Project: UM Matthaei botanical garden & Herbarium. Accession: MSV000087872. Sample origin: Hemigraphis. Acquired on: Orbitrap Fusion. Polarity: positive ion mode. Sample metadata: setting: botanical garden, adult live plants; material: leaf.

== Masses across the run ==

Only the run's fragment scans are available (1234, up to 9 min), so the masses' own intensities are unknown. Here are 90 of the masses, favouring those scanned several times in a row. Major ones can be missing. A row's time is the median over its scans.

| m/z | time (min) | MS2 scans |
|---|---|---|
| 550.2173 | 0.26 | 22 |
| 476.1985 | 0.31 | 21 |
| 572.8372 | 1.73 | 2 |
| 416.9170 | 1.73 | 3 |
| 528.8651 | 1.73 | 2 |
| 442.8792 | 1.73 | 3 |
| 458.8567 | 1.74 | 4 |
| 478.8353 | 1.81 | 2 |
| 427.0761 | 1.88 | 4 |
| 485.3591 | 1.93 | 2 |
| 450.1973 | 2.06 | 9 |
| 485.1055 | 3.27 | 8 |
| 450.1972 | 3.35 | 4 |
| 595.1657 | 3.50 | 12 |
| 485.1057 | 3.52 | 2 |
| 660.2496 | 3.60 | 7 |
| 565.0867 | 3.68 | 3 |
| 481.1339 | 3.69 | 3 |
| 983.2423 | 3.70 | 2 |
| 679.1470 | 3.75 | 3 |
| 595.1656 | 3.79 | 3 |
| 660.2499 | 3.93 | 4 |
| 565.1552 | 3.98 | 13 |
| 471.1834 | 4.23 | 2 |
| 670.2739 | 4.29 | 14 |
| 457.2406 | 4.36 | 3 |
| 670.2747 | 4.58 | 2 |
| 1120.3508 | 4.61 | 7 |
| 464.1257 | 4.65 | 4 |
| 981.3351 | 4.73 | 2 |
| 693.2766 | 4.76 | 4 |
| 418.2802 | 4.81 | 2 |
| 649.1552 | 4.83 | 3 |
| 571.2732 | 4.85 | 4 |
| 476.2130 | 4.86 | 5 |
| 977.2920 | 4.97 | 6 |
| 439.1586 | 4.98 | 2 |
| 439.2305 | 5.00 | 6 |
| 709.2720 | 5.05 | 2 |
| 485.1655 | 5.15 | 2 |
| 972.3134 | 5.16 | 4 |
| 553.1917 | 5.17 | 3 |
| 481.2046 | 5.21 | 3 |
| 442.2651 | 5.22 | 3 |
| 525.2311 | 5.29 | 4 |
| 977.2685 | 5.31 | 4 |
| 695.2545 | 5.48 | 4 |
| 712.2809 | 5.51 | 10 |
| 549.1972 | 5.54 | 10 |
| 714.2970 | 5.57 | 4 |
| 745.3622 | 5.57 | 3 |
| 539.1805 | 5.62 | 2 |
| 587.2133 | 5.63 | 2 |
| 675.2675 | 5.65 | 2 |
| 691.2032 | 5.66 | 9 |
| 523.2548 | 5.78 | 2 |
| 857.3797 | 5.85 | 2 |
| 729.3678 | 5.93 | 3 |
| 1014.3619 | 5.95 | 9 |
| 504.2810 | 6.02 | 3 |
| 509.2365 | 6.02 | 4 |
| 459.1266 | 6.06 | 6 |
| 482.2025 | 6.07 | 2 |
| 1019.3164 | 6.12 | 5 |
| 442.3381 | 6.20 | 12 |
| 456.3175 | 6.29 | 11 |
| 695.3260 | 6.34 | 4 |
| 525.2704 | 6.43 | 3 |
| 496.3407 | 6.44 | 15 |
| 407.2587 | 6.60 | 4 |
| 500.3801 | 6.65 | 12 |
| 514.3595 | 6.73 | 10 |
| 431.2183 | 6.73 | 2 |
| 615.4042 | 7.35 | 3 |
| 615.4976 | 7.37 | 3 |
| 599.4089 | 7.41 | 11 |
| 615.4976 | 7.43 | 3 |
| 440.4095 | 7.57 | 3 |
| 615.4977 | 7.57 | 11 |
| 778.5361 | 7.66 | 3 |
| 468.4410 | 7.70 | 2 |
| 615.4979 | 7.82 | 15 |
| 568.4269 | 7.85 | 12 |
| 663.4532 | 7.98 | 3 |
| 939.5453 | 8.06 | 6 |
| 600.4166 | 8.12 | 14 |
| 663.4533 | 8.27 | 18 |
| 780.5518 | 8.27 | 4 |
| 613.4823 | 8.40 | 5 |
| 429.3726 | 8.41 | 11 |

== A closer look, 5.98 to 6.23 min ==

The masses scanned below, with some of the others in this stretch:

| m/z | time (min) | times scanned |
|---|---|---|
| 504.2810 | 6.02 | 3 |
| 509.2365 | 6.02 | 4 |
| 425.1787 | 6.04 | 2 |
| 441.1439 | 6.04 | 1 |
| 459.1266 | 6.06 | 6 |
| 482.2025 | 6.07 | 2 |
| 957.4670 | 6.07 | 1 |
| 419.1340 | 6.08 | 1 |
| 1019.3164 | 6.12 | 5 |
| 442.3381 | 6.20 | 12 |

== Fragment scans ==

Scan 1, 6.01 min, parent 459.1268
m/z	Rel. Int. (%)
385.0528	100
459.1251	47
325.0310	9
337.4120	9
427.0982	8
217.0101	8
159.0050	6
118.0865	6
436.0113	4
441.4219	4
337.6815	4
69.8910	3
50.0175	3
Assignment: Best ion formula, uncertain: C21H24NaO10+. Confidence 0.58.
Fragment ions: 459.1251 C21H24NaO10+ precursor; 427.0982 C20H20NaO9+ (CH4O lost); 385.0528 C17H14NaO9+ (C4H10O lost); 325.0310 C15H10NaO7+; 217.0101 C9H6NaO5+; 159.0050 C7H4NaO3+

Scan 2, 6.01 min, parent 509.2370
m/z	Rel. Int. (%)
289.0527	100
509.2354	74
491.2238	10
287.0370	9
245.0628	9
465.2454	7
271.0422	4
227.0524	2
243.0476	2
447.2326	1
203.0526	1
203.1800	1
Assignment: Ion C24H38NaO10+, likely [M+Na]+ of C24H38O10; structure open. Confidence 0.99.
Fragment ions: 509.2354 C24H38NaO10+ precursor; 491.2238 C24H36NaO9+ (H2O lost); 465.2454 C23H38NaO8+ (CO2 lost); 289.0527 C9H14NaO9+; 287.0370 C9H12NaO9+; 271.0422 C9H12NaO8+; 245.0628 C8H14NaO7+

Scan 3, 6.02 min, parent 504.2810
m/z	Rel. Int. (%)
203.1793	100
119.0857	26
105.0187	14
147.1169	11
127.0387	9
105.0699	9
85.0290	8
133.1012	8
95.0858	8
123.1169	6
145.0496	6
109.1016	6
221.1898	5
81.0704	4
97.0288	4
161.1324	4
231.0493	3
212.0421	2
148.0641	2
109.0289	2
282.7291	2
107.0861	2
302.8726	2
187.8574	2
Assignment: Comes out with scan 2, and the two masses fit one molecule, C24H38O10, as [M+Na]+ there and [M+NH4]+ here. That would make the ion C24H42NO10+.
Fragment ions: 221.1898 C15H25O+; 203.1793 C15H23+; 147.1169 C11H15+; 145.0496 C6H9O4+; 133.1012 C10H13+; 127.0387 C6H7O3+; 123.1169 C9H15+; 119.0857 C9H11+; 109.1016 C8H13+; 105.0699 C8H9+; 105.0187 C3H5O4+; 95.0858 C7H11+; 85.0290 C4H5O2+; 81.0704 C6H9+

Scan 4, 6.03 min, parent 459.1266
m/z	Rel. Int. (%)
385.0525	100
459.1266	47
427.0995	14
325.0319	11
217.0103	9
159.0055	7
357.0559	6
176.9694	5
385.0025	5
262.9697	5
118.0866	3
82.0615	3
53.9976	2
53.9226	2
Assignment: Best ion formula, uncertain: C21H24NaO10+. Confidence 0.58.
Fragment ions: 459.1266 C21H24NaO10+ precursor; 427.0995 C20H20NaO9+ (CH4O lost); 385.0525 C17H14NaO9+ (C4H10O lost); 325.0319 C15H10NaO7+; 217.0103 C9H6NaO5+; 159.0055 C7H4NaO3+

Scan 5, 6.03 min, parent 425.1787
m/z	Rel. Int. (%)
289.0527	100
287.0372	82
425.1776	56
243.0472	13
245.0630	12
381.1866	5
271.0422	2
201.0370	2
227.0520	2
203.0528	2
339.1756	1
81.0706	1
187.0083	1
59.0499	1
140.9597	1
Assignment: Ion C19H30NaO9+, likely [M+Na]+ of C19H30O9; structure open. Confidence 0.98.
Fragment ions: 425.1776 C19H30NaO9+ precursor; 289.0527 C9H14NaO9+; 287.0372 C9H12NaO9+; 245.0630 C8H14NaO7+; 243.0472 C8H12NaO7+
Chance of each structure for C19H30O9 [M+Na]+: 49% C=CC(C)(CCC=C(C)C)OC1OC(COC(=O)CC(=O)O)C(O)C(O)C1O; 18% CC(C)=CCCC(C)=CCOC1OC(COC(=O)CC(=O)O)C(O)C(O)C1O; 33% something else

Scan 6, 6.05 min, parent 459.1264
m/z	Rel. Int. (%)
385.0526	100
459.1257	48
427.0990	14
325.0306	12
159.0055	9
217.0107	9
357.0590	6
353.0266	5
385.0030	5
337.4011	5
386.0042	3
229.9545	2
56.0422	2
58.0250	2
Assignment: Best ion formula, uncertain: C21H24NaO10+. Confidence 0.58.
Fragment ions: 459.1257 C21H24NaO10+ precursor; 427.0990 C20H20NaO9+ (CH4O lost); 385.0526 C17H14NaO9+ (C4H10O lost); 325.0306 C15H10NaO7+; 217.0107 C9H6NaO5+; 159.0055 C7H4NaO3+

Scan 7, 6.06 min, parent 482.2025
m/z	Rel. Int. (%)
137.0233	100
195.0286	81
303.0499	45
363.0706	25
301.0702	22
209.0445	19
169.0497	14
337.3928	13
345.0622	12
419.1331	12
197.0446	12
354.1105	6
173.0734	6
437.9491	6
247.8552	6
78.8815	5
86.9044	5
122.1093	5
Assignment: Ion C23H32NO10+, likely [M+NH4]+ of C23H28O10; structure open. This scan alone may not settle the call. Confidence 0.79.
Fragment ions: 419.1331 C21H23O9+; 209.0445 C10H9O5+; 197.0446 C9H9O5+; 195.0286 C9H7O5+; 169.0497 C8H9O4+; 137.0233 C7H5O3+

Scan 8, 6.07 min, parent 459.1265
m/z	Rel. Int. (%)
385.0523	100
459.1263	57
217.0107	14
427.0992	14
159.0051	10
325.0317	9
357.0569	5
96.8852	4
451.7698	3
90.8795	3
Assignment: Best ion formula, uncertain: C21H24NaO10+. Confidence 0.58.
Fragment ions: 459.1263 C21H24NaO10+ precursor; 427.0992 C20H20NaO9+ (CH4O lost); 385.0523 C17H14NaO9+ (C4H10O lost); 357.0569 C16H14NaO8+; 325.0317 C15H10NaO7+; 217.0107 C9H6NaO5+; 159.0051 C7H4NaO3+

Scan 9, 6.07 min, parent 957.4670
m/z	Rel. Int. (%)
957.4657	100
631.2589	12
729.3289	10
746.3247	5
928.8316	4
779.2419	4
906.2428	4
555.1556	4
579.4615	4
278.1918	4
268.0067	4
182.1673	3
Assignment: Best ion formula, uncertain: C47H73O20+. Another ion of the same compound would help confirm this. Confidence 0.75.
Fragment ions: 957.4657 C47H73O20+ precursor; 746.3247 C31H54O20+•; 631.2589 C29H43O15+; 579.4615 C35H63O6+; 555.1556 C21H31O17+; 268.0067 C7H8O11+•

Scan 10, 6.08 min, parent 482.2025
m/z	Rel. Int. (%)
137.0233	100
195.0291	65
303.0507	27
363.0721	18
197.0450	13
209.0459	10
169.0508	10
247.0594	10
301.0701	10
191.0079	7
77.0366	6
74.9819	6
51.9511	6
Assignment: Ion C23H32NO10+, likely [M+NH4]+ of C23H28O10; structure open. This scan alone may not settle the call. Confidence 0.76.
Fragment ions: 247.0594 C13H11O5+; 197.0450 C9H9O5+; 195.0291 C9H7O5+; 137.0233 C7H5O3+

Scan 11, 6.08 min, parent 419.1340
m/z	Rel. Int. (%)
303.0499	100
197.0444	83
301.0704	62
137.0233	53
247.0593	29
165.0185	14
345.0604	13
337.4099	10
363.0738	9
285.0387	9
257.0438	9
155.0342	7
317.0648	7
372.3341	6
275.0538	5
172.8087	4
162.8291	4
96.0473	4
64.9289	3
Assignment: Best ion formula, uncertain: C21H23O9+. Confidence 0.76.
Fragment ions: 345.0604 C17H13O8+ (C4H10O lost); 317.0648 C16H13O7+; 303.0499 C15H11O7+; 301.0704 C16H13O6+; 285.0387 C15H9O6+; 257.0438 C14H9O5+; 247.0593 C13H11O5+; 197.0444 C9H9O5+; 165.0185 C8H5O4+; 155.0342 C7H7O4+; 137.0233 C7H5O3+

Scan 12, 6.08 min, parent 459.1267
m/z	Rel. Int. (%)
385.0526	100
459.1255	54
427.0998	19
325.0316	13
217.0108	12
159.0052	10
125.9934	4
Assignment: Best ion formula, uncertain: C21H24NaO10+. Confidence 0.58.
Fragment ions: 459.1255 C21H24NaO10+ precursor; 427.0998 C20H20NaO9+ (CH4O lost); 385.0526 C17H14NaO9+ (C4H10O lost); 325.0316 C15H10NaO7+; 217.0108 C9H6NaO5+; 159.0052 C7H4NaO3+

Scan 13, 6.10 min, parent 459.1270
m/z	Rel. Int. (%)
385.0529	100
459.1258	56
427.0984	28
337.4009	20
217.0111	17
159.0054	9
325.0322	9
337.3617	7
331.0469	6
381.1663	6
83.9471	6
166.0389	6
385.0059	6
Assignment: Best ion formula, uncertain: C21H24NaO10+. Confidence 0.58.
Fragment ions: 459.1258 C21H24NaO10+ precursor; 427.0984 C20H20NaO9+ (CH4O lost); 385.0529 C17H14NaO9+ (C4H10O lost); 331.0469 C16H11O8+; 325.0322 C15H10NaO7+; 217.0111 C9H6NaO5+; 159.0054 C7H4NaO3+

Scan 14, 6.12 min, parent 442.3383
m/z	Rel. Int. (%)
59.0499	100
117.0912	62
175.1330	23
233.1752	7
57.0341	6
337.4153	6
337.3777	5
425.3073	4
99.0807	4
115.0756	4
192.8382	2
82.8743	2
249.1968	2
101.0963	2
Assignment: Likely PPG (7), CC(O)COC(C)COC(C)COC(C)COC(C)COC(C)COC(C)CO (C21H44O8, [M+NH4]+). Confidence 0.86. Class: Organooxygen compounds.
Fragment ions: 233.1752 C12H25O4+; 175.1330 C9H19O3+; 117.0912 C6H13O2+; 99.0807 C6H11O+; 59.0499 C3H7O+; 57.0341 C3H5O+
Chance of each structure for C21H44O8 [M+NH4]+: 86% PPG (7), CC(O)COC(C)COC(C)COC(C)COC(C)COC(C)COC(C)CO; 3% CC(O)COCC(C)OCC(C)OCC(C)OCC(C)OCC(C)OCC(C)O; 11% something else

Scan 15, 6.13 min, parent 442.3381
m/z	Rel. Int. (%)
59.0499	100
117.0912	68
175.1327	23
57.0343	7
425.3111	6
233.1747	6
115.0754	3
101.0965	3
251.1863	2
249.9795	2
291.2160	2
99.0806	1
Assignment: Likely PPG (7), CC(O)COC(C)COC(C)COC(C)COC(C)COC(C)COC(C)CO (C21H44O8, [M+NH4]+). Confidence 0.86. Class: Organooxygen compounds.
Fragment ions: 425.3111 C21H45O8+ (NH3 lost); 233.1747 C12H25O4+; 175.1327 C9H19O3+; 117.0912 C6H13O2+; 59.0499 C3H7O+; 57.0343 C3H5O+
Chance of each structure for C21H44O8 [M+NH4]+: 86% PPG (7), CC(O)COC(C)COC(C)COC(C)COC(C)COC(C)COC(C)CO; 3% CC(O)COCC(C)OCC(C)OCC(C)OCC(C)OCC(C)OCC(C)O; 11% something else

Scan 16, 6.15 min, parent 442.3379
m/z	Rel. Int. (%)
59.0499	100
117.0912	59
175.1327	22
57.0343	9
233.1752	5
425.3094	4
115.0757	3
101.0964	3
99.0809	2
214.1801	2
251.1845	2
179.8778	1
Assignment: Likely PPG (7), CC(O)COC(C)COC(C)COC(C)COC(C)COC(C)COC(C)CO (C21H44O8, [M+NH4]+). Confidence 0.86. Class: Organooxygen compounds.
Fragment ions: 233.1752 C12H25O4+; 175.1327 C9H19O3+; 117.0912 C6H13O2+; 59.0499 C3H7O+; 57.0343 C3H5O+
Chance of each structure for C21H44O8 [M+NH4]+: 86% PPG (7), CC(O)COC(C)COC(C)COC(C)COC(C)COC(C)COC(C)CO; 3% CC(O)COCC(C)OCC(C)OCC(C)OCC(C)OCC(C)OCC(C)O; 11% something else

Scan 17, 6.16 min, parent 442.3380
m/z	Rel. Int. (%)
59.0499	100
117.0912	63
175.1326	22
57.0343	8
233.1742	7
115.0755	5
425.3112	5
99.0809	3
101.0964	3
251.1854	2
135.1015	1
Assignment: Likely PPG (7), CC(O)COC(C)COC(C)COC(C)COC(C)COC(C)COC(C)CO (C21H44O8, [M+NH4]+). Confidence 0.86. Class: Organooxygen compounds.
Fragment ions: 425.3112 C21H45O8+ (NH3 lost); 233.1742 C12H25O4+; 175.1326 C9H19O3+; 117.0912 C6H13O2+; 115.0755 C6H11O2+; 59.0499 C3H7O+; 57.0343 C3H5O+
Chance of each structure for C21H44O8 [M+NH4]+: 86% PPG (7), CC(O)COC(C)COC(C)COC(C)COC(C)COC(C)COC(C)CO; 3% CC(O)COCC(C)OCC(C)OCC(C)OCC(C)OCC(C)OCC(C)O; 11% something else

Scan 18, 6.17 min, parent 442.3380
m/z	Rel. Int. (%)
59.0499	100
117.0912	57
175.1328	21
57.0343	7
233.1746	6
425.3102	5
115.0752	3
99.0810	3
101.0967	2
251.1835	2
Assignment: Likely PPG (7), CC(O)COC(C)COC(C)COC(C)COC(C)COC(C)COC(C)CO (C21H44O8, [M+NH4]+). Confidence 0.86. Class: Organooxygen compounds.
Fragment ions: 425.3102 C21H45O8+ (NH3 lost); 233.1746 C12H25O4+; 175.1328 C9H19O3+; 117.0912 C6H13O2+; 59.0499 C3H7O+; 57.0343 C3H5O+
Chance of each structure for C21H44O8 [M+NH4]+: 86% PPG (7), CC(O)COC(C)COC(C)COC(C)COC(C)COC(C)COC(C)CO; 3% CC(O)COCC(C)OCC(C)OCC(C)OCC(C)OCC(C)OCC(C)O; 11% something else

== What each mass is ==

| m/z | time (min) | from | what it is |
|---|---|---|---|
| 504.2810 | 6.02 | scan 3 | probably C24H38O10 [M+NH4]+ |
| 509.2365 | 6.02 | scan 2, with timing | probably [M+Na]+ of the molecule that gives 504.2810 (C24H38O10) |
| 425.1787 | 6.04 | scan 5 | probably C19H30O9 [M+Na]+ |
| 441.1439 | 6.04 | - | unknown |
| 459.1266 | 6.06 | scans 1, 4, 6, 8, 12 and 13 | tentatively C21H24NaO10+ |
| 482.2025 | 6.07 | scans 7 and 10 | probably C23H28O10 [M+NH4]+ |
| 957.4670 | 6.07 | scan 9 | tentatively C47H73O20+ |
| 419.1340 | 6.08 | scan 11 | tentatively C21H23O9+ |
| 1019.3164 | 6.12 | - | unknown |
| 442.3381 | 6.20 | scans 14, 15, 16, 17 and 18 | likely PPG (7), C21H44O8 [M+NH4]+, usually a lab contaminant |

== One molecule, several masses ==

- At 6.02 min, 2 masses probably come from one molecule, C24H38O10: 504.2810 [M+NH4]+ and 509.2365 [M+Na]+.